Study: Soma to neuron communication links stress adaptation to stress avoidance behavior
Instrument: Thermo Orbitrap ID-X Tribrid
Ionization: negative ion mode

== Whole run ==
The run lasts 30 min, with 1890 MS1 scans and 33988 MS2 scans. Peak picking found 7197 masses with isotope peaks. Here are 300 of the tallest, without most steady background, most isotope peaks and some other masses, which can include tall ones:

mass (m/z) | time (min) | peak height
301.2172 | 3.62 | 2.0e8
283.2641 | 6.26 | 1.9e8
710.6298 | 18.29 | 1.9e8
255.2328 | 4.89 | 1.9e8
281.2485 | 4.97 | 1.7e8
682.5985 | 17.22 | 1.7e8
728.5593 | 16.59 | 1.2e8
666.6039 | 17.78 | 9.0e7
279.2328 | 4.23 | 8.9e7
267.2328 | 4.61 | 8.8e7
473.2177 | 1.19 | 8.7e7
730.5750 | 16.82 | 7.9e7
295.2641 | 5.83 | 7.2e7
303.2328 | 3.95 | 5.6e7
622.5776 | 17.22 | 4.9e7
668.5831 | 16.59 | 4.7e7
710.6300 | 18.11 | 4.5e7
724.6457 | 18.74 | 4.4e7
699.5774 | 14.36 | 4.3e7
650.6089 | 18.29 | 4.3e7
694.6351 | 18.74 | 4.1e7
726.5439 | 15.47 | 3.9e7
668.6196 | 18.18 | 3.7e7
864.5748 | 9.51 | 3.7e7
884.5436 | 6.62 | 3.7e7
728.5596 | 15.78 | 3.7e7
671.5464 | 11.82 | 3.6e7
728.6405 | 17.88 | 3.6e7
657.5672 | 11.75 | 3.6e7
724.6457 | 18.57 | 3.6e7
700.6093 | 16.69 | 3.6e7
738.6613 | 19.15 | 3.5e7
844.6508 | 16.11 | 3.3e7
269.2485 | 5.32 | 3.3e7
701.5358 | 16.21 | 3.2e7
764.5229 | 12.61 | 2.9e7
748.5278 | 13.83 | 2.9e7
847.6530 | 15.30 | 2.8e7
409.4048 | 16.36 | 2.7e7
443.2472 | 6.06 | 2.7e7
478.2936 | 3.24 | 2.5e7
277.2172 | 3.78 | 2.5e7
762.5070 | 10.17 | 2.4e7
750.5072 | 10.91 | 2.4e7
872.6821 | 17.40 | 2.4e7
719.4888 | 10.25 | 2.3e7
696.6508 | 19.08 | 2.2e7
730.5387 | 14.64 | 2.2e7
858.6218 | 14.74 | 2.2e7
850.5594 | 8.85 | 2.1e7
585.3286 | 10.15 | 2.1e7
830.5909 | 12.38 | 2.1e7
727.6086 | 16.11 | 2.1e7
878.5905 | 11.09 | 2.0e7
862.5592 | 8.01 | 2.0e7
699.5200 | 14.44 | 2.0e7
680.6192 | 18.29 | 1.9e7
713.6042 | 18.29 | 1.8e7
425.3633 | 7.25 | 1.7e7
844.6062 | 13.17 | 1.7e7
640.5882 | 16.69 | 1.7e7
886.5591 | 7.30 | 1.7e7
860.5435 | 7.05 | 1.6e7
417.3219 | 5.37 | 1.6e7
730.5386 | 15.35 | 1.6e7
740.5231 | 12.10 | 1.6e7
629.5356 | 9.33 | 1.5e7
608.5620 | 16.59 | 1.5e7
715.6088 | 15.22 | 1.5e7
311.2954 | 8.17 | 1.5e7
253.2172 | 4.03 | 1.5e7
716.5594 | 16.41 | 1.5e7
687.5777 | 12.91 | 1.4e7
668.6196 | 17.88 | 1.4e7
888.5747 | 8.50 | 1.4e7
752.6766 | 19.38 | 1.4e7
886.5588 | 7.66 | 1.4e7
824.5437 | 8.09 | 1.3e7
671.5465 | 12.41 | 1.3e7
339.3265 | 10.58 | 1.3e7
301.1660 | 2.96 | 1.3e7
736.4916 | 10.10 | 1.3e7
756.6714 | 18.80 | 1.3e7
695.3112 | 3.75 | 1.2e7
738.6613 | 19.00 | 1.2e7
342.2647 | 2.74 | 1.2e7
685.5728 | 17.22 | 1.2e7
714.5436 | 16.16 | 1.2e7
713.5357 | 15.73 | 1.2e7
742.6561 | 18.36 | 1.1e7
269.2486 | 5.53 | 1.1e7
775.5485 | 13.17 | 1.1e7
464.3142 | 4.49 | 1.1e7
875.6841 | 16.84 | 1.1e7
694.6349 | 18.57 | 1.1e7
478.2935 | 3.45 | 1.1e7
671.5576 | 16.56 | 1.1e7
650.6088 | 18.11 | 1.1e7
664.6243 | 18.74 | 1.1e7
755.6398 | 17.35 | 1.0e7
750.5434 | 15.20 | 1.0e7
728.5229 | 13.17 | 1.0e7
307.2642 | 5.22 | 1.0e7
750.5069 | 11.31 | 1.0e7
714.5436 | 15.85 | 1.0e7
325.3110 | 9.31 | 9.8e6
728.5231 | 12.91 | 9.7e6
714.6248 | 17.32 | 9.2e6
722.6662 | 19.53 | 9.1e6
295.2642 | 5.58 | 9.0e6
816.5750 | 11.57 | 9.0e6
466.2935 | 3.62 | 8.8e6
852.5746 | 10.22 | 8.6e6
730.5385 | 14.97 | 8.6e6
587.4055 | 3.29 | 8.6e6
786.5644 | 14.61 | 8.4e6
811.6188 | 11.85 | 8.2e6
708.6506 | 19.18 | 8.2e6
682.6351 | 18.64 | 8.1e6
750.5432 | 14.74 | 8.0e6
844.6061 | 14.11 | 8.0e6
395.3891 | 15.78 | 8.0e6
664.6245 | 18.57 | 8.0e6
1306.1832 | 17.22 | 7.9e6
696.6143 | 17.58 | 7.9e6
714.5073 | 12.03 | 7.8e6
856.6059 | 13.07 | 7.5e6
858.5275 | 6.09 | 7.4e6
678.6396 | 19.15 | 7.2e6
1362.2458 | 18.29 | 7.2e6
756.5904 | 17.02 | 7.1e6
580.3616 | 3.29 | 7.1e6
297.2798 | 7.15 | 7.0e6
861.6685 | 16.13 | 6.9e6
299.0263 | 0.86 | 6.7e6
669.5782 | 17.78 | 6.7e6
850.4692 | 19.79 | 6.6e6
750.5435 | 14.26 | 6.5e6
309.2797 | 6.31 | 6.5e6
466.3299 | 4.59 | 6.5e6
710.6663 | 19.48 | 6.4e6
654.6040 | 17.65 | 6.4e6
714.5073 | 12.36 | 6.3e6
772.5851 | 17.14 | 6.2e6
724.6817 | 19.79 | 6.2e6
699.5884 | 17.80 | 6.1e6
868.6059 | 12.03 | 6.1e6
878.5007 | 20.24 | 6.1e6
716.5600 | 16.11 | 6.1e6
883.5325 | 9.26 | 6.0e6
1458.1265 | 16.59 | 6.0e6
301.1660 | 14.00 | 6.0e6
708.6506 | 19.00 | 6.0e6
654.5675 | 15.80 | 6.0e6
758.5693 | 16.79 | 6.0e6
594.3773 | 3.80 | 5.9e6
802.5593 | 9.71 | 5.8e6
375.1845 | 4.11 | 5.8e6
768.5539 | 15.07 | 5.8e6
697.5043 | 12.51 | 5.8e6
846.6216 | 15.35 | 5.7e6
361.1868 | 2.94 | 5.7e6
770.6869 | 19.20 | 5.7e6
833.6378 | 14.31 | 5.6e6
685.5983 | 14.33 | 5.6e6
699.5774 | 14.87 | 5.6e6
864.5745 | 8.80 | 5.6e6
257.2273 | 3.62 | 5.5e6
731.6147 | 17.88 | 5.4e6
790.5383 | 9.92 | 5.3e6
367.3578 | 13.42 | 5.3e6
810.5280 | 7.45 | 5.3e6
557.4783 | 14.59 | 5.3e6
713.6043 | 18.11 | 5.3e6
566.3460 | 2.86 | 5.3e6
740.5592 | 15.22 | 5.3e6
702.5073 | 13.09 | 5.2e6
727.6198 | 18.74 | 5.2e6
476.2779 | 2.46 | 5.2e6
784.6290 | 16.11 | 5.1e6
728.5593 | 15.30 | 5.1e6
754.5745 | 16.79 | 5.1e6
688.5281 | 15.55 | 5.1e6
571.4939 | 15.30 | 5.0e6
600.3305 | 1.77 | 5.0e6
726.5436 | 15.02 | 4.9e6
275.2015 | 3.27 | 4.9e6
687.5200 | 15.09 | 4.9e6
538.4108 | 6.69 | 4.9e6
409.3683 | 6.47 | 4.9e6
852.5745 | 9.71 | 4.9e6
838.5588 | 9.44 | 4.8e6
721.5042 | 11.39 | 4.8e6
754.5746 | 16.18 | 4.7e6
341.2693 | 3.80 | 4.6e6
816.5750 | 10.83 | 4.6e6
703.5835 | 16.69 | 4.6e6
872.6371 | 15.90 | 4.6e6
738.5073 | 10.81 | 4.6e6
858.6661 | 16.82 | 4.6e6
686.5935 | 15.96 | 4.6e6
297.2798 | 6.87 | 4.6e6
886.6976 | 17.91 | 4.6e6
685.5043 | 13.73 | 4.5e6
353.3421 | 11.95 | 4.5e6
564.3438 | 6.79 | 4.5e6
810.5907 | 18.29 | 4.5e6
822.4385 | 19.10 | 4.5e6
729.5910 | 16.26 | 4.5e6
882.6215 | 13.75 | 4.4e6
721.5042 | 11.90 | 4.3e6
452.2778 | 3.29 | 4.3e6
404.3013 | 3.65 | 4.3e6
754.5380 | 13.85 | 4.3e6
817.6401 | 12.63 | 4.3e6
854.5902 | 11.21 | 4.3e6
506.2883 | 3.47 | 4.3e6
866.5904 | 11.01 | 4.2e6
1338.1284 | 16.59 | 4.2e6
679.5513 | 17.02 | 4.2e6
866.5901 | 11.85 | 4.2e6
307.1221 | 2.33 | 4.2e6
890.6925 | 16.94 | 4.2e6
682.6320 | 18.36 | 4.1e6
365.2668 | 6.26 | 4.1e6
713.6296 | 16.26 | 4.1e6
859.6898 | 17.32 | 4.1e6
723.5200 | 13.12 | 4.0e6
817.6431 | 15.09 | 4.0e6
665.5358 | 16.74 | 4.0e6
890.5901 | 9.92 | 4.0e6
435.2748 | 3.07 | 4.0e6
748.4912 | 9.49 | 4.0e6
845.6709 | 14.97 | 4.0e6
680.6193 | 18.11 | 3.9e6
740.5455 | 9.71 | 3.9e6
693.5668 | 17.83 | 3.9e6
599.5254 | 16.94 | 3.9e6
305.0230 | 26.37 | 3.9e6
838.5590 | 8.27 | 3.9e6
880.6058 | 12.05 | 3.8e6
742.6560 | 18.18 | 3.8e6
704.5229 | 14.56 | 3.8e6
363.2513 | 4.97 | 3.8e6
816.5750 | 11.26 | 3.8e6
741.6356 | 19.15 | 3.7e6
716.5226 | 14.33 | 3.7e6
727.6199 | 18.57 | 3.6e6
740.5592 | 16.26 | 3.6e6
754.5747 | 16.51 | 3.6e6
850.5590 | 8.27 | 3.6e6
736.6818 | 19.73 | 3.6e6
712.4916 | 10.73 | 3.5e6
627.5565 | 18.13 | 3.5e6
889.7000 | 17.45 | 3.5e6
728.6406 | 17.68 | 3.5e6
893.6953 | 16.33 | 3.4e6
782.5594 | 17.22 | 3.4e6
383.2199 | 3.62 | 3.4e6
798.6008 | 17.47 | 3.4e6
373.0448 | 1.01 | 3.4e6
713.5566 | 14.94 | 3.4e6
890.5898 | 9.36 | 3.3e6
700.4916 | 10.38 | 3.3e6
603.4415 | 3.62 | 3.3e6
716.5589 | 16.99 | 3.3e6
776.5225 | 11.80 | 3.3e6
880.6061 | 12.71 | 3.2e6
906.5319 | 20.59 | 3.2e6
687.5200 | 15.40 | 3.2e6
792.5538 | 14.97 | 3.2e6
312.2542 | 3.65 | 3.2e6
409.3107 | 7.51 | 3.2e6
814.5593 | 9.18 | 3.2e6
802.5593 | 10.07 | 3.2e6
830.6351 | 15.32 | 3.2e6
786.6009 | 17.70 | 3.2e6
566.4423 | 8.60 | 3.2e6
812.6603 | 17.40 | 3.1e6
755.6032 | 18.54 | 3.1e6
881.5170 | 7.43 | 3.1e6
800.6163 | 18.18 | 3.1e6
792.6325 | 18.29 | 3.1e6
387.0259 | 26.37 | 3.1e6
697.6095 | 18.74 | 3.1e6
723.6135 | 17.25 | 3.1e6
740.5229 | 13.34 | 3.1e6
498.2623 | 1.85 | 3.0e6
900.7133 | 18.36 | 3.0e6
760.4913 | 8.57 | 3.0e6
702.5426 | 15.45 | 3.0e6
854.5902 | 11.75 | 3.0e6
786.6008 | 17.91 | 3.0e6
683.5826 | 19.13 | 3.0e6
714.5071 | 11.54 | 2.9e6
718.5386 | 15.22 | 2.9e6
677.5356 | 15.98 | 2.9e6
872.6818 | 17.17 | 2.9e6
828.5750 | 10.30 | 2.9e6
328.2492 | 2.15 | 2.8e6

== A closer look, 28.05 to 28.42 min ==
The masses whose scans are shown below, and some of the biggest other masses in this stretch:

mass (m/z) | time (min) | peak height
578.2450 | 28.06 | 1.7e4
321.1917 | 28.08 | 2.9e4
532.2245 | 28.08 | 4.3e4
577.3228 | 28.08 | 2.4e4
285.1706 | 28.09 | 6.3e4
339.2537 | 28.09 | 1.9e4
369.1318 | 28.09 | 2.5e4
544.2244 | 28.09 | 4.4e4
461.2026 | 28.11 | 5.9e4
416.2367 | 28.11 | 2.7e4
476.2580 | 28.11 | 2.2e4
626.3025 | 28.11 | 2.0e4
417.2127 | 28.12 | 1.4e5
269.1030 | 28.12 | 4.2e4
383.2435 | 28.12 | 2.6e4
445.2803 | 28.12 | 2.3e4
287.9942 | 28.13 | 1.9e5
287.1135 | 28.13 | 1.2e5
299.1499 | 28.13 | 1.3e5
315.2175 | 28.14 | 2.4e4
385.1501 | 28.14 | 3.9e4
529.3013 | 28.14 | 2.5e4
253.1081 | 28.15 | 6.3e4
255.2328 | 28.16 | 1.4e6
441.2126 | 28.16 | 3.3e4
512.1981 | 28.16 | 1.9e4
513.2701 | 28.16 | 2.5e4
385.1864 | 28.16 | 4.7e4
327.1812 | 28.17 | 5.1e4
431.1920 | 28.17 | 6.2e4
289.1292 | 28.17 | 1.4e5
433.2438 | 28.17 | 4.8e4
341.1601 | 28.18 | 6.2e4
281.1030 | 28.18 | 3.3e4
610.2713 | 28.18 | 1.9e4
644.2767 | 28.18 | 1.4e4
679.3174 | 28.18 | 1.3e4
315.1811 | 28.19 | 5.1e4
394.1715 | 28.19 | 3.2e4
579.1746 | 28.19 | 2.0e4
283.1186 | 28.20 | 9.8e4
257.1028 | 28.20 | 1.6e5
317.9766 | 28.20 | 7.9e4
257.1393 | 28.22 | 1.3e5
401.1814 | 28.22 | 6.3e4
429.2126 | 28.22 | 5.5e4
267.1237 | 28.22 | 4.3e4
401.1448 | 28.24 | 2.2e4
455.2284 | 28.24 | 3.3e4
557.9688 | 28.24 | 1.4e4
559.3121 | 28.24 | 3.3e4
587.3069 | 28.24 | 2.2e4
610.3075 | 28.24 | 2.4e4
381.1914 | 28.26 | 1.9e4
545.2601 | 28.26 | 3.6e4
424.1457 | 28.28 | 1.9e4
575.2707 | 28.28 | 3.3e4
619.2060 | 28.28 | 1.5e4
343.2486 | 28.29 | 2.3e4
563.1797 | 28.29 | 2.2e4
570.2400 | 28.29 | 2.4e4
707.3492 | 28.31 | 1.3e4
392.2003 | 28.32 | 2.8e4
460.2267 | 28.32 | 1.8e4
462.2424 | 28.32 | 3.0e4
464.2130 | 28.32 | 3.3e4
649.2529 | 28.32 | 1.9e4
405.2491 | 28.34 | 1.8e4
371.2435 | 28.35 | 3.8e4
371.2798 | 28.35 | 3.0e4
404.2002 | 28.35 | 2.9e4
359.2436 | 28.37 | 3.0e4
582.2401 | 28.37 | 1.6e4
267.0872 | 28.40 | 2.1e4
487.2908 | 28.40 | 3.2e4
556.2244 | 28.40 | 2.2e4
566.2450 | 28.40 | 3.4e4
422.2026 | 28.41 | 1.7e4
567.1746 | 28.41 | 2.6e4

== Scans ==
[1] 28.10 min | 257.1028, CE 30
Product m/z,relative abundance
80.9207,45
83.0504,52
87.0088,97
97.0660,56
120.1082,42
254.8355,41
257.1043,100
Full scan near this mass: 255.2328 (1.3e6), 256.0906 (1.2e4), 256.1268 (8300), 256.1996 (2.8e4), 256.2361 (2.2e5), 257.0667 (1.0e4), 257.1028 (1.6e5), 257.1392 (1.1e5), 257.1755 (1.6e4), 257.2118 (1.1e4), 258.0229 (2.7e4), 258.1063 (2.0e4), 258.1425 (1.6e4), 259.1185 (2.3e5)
Ion formula probably C12H17O6-. (p = 0.90) The spectrum may be mixed.
Assigned peaks:
83.0504 C5H7O-
87.0088 C3H3O3-
97.0660 C6H9O-
257.1043 precursor

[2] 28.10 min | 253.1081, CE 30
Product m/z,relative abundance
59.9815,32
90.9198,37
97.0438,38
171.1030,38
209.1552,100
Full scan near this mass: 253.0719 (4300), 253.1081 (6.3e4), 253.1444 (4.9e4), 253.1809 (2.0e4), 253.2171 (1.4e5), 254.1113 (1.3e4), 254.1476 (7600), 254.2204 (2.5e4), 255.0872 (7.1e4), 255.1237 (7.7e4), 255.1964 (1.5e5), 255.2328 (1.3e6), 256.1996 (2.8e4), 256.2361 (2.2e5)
Ion formula probably C13H17O5-. This ion alone may not settle the call. The spectrum may be mixed.

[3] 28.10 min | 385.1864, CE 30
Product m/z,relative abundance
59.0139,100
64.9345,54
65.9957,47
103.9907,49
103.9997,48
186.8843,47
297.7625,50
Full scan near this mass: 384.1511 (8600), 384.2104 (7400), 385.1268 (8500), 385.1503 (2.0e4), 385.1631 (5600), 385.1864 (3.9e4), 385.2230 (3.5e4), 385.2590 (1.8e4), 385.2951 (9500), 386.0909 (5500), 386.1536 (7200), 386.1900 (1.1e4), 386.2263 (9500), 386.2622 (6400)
Ion formula probably C19H29O8-. A better scan would help confirm this. Some main peaks are unassigned, so the spectrum may be mixed. The spectrum may be mixed.

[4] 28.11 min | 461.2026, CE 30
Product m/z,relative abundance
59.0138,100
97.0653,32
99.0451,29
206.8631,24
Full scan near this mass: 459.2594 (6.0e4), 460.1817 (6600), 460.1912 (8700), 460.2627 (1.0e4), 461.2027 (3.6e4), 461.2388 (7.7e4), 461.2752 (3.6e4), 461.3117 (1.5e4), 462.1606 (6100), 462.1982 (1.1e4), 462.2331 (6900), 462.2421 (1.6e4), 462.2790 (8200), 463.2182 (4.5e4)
The ion is C21H33O11-. A better scan would help confirm this. (p = 0.90) The spectrum may be mixed.
Assigned peaks:
59.0138 C2H3O2-
97.0653 C6H9O-
99.0451 C5H7O2-

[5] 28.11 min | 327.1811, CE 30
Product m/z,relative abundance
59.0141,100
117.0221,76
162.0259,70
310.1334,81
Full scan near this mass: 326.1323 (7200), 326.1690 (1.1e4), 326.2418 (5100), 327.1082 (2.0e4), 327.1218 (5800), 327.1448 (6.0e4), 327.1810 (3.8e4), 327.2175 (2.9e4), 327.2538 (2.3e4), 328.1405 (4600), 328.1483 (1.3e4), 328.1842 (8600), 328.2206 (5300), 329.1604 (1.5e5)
Ion formula probably C17H27O6-. Some main peaks are unassigned, so the spectrum may be mixed. The spectrum may be mixed.

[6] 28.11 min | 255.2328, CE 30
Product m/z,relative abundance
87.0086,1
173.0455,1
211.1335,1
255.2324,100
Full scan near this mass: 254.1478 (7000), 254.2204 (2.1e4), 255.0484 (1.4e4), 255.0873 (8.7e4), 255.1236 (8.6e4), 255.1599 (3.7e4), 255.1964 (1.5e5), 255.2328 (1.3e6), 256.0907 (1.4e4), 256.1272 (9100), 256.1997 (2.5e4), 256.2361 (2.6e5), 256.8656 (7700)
Ion formula probably C16H31O2-. A better scan would help confirm this.

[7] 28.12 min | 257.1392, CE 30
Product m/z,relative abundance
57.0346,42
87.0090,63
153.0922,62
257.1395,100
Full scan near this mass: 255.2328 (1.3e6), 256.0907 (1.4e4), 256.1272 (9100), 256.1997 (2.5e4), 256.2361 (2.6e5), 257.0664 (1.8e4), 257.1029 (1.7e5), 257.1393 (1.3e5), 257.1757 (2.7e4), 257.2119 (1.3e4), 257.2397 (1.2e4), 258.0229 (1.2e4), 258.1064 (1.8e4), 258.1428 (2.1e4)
Ion C13H21O5-, likely [M-H]- of C13H22O5; structure open. (p = 0.71) The spectrum may be mixed.
Assigned peaks:
57.0346 C3H5O-
87.0090 C3H3O3-
153.0922 C9H13O2-
257.1395 precursor

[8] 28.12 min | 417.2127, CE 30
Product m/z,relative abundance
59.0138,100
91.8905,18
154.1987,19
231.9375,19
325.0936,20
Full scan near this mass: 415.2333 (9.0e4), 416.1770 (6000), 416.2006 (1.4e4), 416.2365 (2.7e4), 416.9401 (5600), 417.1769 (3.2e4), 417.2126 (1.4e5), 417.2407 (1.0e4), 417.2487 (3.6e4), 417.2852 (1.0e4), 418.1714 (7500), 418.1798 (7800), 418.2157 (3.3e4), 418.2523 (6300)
The ion is C20H33O9-. A better scan would help confirm this. (p = 0.96).
Assigned peaks:
59.0138 C2H3O2-

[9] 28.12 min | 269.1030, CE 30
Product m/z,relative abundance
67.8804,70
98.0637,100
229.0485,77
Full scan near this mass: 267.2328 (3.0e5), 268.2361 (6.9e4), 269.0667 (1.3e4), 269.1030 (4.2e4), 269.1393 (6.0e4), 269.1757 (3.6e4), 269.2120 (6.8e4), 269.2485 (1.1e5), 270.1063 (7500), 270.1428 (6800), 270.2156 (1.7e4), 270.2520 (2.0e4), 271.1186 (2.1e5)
Ion formula probably C13H17O6-. A better scan would help confirm this. The spectrum may be mixed.

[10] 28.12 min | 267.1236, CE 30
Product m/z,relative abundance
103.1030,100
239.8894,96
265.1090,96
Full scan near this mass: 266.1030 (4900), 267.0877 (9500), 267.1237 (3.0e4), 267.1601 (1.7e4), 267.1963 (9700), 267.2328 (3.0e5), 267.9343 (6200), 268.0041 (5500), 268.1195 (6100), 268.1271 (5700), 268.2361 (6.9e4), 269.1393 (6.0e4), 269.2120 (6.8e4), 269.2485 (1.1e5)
Ion formula probably C14H19O5-. This ion alone may not settle the call. The spectrum may be mixed.

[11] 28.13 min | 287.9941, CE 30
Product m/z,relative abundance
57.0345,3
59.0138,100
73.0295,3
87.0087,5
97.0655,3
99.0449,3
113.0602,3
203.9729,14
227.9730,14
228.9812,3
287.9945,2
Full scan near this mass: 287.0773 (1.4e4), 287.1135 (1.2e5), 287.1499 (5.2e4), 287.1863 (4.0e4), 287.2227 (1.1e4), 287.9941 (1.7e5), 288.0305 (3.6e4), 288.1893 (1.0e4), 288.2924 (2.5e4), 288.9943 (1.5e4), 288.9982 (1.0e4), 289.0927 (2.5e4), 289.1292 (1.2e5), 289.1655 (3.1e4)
Precursor loses C2H4O2 to 227.9730. Candidate ion formulas, none certain: C8H8N3O5P2- 0.38; C6H11NO8PS- 0.18. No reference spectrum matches.

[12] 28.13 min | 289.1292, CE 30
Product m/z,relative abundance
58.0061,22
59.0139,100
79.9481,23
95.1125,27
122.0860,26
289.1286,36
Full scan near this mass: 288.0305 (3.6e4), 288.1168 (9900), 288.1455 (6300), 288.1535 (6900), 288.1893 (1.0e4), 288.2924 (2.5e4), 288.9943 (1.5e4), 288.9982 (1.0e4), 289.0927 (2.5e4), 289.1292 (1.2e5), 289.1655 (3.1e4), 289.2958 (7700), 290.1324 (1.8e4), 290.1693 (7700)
Ion formula probably C13H21O7-. A better scan would help confirm this. (p = 0.89).
Assigned peaks:
59.0139 C2H3O2-
289.1286 precursor

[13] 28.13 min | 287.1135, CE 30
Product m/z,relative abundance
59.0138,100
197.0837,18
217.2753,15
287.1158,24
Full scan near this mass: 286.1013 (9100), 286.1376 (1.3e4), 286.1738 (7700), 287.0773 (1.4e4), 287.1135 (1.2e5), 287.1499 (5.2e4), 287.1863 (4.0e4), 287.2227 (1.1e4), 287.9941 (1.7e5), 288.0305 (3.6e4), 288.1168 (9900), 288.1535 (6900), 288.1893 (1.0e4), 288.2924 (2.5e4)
The ion is C13H19O7-. A better scan would help confirm this. (p = 0.92).
Assigned peaks:
59.0138 C2H3O2-
287.1158 precursor

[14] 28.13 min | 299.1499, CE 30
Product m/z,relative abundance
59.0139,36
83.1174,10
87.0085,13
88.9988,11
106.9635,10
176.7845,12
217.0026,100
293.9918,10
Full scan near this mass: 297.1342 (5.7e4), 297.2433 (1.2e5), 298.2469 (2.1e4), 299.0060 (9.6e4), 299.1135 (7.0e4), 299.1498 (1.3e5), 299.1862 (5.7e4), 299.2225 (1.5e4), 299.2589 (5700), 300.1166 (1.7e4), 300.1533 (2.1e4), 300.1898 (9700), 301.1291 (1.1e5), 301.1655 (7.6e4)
Ion formula probably C15H23O6-. This ion alone may not settle the call. Some main peaks are unassigned, so the spectrum may be mixed. The spectrum may be mixed.

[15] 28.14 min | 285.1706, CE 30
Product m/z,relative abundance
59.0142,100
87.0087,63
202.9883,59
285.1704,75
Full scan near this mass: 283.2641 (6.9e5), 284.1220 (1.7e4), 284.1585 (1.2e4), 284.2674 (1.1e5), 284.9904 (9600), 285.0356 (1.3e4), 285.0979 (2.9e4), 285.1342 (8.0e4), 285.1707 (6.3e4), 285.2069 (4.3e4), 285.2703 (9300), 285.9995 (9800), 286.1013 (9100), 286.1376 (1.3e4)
Ion formula probably C15H25O5-. (p = 0.62) The spectrum may be mixed.
Assigned peaks:
59.0142 C2H3O2-
87.0087 C3H3O3-
285.1704 precursor

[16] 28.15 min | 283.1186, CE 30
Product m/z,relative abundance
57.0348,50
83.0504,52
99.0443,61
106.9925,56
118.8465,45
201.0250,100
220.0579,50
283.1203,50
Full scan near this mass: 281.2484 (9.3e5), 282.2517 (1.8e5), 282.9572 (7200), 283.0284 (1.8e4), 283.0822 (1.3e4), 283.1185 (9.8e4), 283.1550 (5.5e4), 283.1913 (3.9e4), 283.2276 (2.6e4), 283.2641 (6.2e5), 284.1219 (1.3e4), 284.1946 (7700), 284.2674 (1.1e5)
Ion formula probably C14H19O6-. This ion alone may not settle the call. The spectrum may be mixed.

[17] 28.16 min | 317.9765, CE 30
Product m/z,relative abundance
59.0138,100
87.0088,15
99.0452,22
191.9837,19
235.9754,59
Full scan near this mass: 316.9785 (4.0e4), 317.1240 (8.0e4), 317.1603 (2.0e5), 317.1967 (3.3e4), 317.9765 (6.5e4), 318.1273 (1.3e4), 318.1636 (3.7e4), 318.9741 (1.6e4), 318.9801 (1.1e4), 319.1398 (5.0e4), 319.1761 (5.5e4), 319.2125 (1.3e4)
Formula: undetermined. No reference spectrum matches. The spectrum may be mixed.

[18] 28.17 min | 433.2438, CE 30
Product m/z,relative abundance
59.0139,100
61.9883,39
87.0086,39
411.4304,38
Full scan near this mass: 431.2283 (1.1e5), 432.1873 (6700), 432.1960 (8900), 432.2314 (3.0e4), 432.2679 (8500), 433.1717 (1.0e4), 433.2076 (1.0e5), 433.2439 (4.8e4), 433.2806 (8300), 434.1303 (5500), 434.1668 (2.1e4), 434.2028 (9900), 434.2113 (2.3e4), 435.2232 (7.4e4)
Ion formula probably C21H37O9-. (p = 0.74) The spectrum may be mixed.
Assigned peaks:
59.0139 C2H3O2-
87.0086 C3H3O3-

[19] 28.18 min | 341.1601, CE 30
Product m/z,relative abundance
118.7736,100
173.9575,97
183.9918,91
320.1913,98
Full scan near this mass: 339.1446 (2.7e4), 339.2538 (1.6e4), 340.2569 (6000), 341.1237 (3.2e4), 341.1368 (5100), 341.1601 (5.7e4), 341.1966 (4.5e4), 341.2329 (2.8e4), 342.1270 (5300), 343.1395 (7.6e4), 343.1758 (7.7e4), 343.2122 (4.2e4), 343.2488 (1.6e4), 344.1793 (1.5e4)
Ion formula probably C17H25O7-. A better scan would help confirm this. Some main peaks are unassigned, so the spectrum may be mixed. The spectrum may be mixed.

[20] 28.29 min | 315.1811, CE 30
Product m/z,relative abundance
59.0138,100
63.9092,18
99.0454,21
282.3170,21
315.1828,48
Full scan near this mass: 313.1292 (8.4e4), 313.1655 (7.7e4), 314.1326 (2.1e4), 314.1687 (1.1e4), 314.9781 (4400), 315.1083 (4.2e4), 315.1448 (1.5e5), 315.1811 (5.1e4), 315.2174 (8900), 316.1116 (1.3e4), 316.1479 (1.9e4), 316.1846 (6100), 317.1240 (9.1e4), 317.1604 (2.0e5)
The ion is C16H27O6-. (p = 0.90).
Assigned peaks:
59.0138 C2H3O2-
99.0454 C5H7O2-
315.1828 precursor

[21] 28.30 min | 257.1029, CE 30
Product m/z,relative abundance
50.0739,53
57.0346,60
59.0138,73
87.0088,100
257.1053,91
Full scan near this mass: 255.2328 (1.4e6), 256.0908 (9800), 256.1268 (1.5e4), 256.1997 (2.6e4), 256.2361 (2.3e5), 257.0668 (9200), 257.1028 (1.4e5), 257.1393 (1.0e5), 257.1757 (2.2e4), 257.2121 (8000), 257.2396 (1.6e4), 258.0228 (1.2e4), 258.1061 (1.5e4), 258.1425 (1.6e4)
The ion is C12H17O6-. (p = 0.99).
Assigned peaks:
57.0346 C3H5O-
59.0138 C2H3O2-
87.0088 C3H3O3-
257.1053 precursor

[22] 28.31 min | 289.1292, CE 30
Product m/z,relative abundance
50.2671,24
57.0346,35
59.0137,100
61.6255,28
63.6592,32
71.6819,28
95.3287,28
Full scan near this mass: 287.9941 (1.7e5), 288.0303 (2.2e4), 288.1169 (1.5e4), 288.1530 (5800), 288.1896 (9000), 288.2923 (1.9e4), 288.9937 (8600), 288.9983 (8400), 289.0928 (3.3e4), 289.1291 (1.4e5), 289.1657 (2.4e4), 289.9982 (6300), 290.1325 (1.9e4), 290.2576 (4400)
Ion formula probably C13H21O7-. Some main peaks are unassigned, so the spectrum may be mixed.

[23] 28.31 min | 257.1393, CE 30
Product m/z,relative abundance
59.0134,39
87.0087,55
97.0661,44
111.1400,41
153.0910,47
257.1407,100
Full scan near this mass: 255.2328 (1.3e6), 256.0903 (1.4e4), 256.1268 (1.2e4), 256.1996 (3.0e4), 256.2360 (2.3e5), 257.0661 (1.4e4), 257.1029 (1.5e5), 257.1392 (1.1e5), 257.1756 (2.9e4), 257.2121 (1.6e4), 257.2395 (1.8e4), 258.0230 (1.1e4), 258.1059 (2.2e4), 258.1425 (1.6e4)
The ion is C13H21O5-. (p = 0.94).
Assigned peaks:
59.0134 C2H3O2-
87.0087 C3H3O3-
97.0661 C6H9O-
257.1407 precursor

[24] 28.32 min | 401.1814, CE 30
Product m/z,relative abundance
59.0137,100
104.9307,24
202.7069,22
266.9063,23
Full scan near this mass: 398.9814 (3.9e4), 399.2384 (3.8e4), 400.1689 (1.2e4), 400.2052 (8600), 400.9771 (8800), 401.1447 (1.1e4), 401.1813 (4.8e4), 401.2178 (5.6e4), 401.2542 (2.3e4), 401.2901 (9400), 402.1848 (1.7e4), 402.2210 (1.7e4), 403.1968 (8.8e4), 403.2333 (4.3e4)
Ion formula probably C19H29O9-. (p = 0.64) The spectrum may be mixed.
Assigned peaks:
59.0137 C2H3O2-

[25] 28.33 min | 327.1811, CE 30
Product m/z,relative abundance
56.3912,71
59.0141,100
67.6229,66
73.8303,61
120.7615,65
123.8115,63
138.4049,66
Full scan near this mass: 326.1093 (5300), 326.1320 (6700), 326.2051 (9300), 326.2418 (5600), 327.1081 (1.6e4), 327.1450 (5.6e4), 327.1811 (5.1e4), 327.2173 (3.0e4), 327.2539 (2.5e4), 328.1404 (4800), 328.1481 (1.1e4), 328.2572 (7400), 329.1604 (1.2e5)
Ion formula probably C17H27O6-. A better scan would help confirm this. Some main peaks are unassigned, so the spectrum may be mixed. The spectrum may be mixed.

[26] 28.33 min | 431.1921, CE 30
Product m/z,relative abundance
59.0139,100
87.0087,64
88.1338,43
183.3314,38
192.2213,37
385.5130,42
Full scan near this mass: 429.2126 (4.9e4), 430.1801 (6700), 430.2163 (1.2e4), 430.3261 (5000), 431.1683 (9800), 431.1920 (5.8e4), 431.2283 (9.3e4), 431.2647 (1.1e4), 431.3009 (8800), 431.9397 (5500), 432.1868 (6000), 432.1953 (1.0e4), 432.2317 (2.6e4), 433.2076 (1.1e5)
Ion formula probably C20H31O10-. (p = 0.76) The spectrum may be mixed.
Assigned peaks:
59.0139 C2H3O2-
87.0087 C3H3O3-

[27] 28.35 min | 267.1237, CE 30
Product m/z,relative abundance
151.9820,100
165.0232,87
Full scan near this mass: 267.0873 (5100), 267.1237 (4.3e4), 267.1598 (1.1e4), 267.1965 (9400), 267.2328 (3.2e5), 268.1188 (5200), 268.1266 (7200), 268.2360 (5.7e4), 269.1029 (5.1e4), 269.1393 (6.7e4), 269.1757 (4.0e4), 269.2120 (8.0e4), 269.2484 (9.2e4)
Ion formula probably C14H19O5-. This ion alone may not settle the call. The spectrum may be mixed.

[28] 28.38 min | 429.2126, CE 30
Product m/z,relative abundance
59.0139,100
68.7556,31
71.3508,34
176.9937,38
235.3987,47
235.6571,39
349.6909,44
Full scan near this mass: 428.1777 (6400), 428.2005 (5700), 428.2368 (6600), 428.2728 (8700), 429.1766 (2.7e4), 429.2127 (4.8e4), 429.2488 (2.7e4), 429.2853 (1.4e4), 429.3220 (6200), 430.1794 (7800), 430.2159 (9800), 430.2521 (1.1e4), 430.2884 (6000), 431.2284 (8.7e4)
Ion formula probably C21H33O9-. A better scan would help confirm this. Some main peaks are unassigned, so the spectrum may be mixed. The spectrum may be mixed.

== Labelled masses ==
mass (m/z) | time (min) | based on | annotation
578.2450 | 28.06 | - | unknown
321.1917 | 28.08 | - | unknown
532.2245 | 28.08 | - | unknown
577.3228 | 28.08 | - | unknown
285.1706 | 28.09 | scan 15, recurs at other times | tentatively C15H25O5- (the spectrum may be mixed) (perhaps background, or a peak's tail)
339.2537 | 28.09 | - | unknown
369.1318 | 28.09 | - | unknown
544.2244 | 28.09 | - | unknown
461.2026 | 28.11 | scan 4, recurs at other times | probably C21H33O11- (the spectrum may be mixed) (perhaps background, or a peak's tail)
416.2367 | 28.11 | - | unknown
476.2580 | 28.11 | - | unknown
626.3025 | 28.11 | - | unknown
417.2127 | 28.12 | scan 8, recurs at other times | probably C20H33O9- (perhaps background, or a peak's tail)
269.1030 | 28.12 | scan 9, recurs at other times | tentatively C13H17O6- (the spectrum may be mixed) (perhaps background, or a peak's tail)
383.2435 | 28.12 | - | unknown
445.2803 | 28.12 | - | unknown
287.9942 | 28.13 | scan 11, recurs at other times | unknown (perhaps background, or a peak's tail)
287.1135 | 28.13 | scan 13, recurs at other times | probably C13H19O7- (perhaps background, or a peak's tail)
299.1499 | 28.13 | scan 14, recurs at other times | tentatively C15H23O6- (the spectrum may be mixed) (perhaps background, or a peak's tail)
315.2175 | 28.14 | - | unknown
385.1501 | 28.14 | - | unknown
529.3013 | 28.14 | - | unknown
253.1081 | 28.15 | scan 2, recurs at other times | tentatively C13H17O5- (the spectrum may be mixed) (perhaps background, or a peak's tail)
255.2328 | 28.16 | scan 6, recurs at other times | tentatively C16H31O2- (perhaps background, or a peak's tail)
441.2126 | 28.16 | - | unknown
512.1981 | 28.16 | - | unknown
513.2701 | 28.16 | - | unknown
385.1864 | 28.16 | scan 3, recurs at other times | tentatively C19H29O8- (the spectrum may be mixed) (perhaps background, or a peak's tail)
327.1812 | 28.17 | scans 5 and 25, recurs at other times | tentatively C17H27O6- (the spectrum may be mixed) (perhaps background, or a peak's tail)
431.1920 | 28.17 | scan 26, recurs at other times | tentatively C20H31O10- (the spectrum may be mixed) (perhaps background, or a peak's tail)
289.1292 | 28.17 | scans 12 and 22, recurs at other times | tentatively C13H21O7- (perhaps background, or a peak's tail)
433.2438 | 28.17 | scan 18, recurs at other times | tentatively C21H37O9- (the spectrum may be mixed) (perhaps background, or a peak's tail)
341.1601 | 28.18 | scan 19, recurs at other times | tentatively C17H25O7- (the spectrum may be mixed) (perhaps background, or a peak's tail)
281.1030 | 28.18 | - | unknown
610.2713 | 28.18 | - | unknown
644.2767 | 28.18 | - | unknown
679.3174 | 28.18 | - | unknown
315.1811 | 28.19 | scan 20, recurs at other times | C16H27O6- (perhaps background, or a peak's tail)
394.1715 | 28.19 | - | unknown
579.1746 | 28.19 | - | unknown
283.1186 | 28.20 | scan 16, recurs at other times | tentatively C14H19O6- (the spectrum may be mixed) (perhaps background, or a peak's tail)
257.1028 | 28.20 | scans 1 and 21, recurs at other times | tentatively C12H17O6- (the spectrum may be mixed) (perhaps background, or a peak's tail)
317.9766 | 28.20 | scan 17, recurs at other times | unknown (perhaps background, or a peak's tail)
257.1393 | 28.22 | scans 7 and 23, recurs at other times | probably C13H22O5 [M-H]- (the spectrum may be mixed) (perhaps background, or a peak's tail)
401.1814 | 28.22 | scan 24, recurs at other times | tentatively C19H29O9- (the spectrum may be mixed) (perhaps background, or a peak's tail)
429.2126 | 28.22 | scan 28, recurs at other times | tentatively C21H33O9- (the spectrum may be mixed) (perhaps background, or a peak's tail)
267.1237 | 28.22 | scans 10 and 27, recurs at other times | tentatively C14H19O5- (the spectrum may be mixed) (perhaps background, or a peak's tail)
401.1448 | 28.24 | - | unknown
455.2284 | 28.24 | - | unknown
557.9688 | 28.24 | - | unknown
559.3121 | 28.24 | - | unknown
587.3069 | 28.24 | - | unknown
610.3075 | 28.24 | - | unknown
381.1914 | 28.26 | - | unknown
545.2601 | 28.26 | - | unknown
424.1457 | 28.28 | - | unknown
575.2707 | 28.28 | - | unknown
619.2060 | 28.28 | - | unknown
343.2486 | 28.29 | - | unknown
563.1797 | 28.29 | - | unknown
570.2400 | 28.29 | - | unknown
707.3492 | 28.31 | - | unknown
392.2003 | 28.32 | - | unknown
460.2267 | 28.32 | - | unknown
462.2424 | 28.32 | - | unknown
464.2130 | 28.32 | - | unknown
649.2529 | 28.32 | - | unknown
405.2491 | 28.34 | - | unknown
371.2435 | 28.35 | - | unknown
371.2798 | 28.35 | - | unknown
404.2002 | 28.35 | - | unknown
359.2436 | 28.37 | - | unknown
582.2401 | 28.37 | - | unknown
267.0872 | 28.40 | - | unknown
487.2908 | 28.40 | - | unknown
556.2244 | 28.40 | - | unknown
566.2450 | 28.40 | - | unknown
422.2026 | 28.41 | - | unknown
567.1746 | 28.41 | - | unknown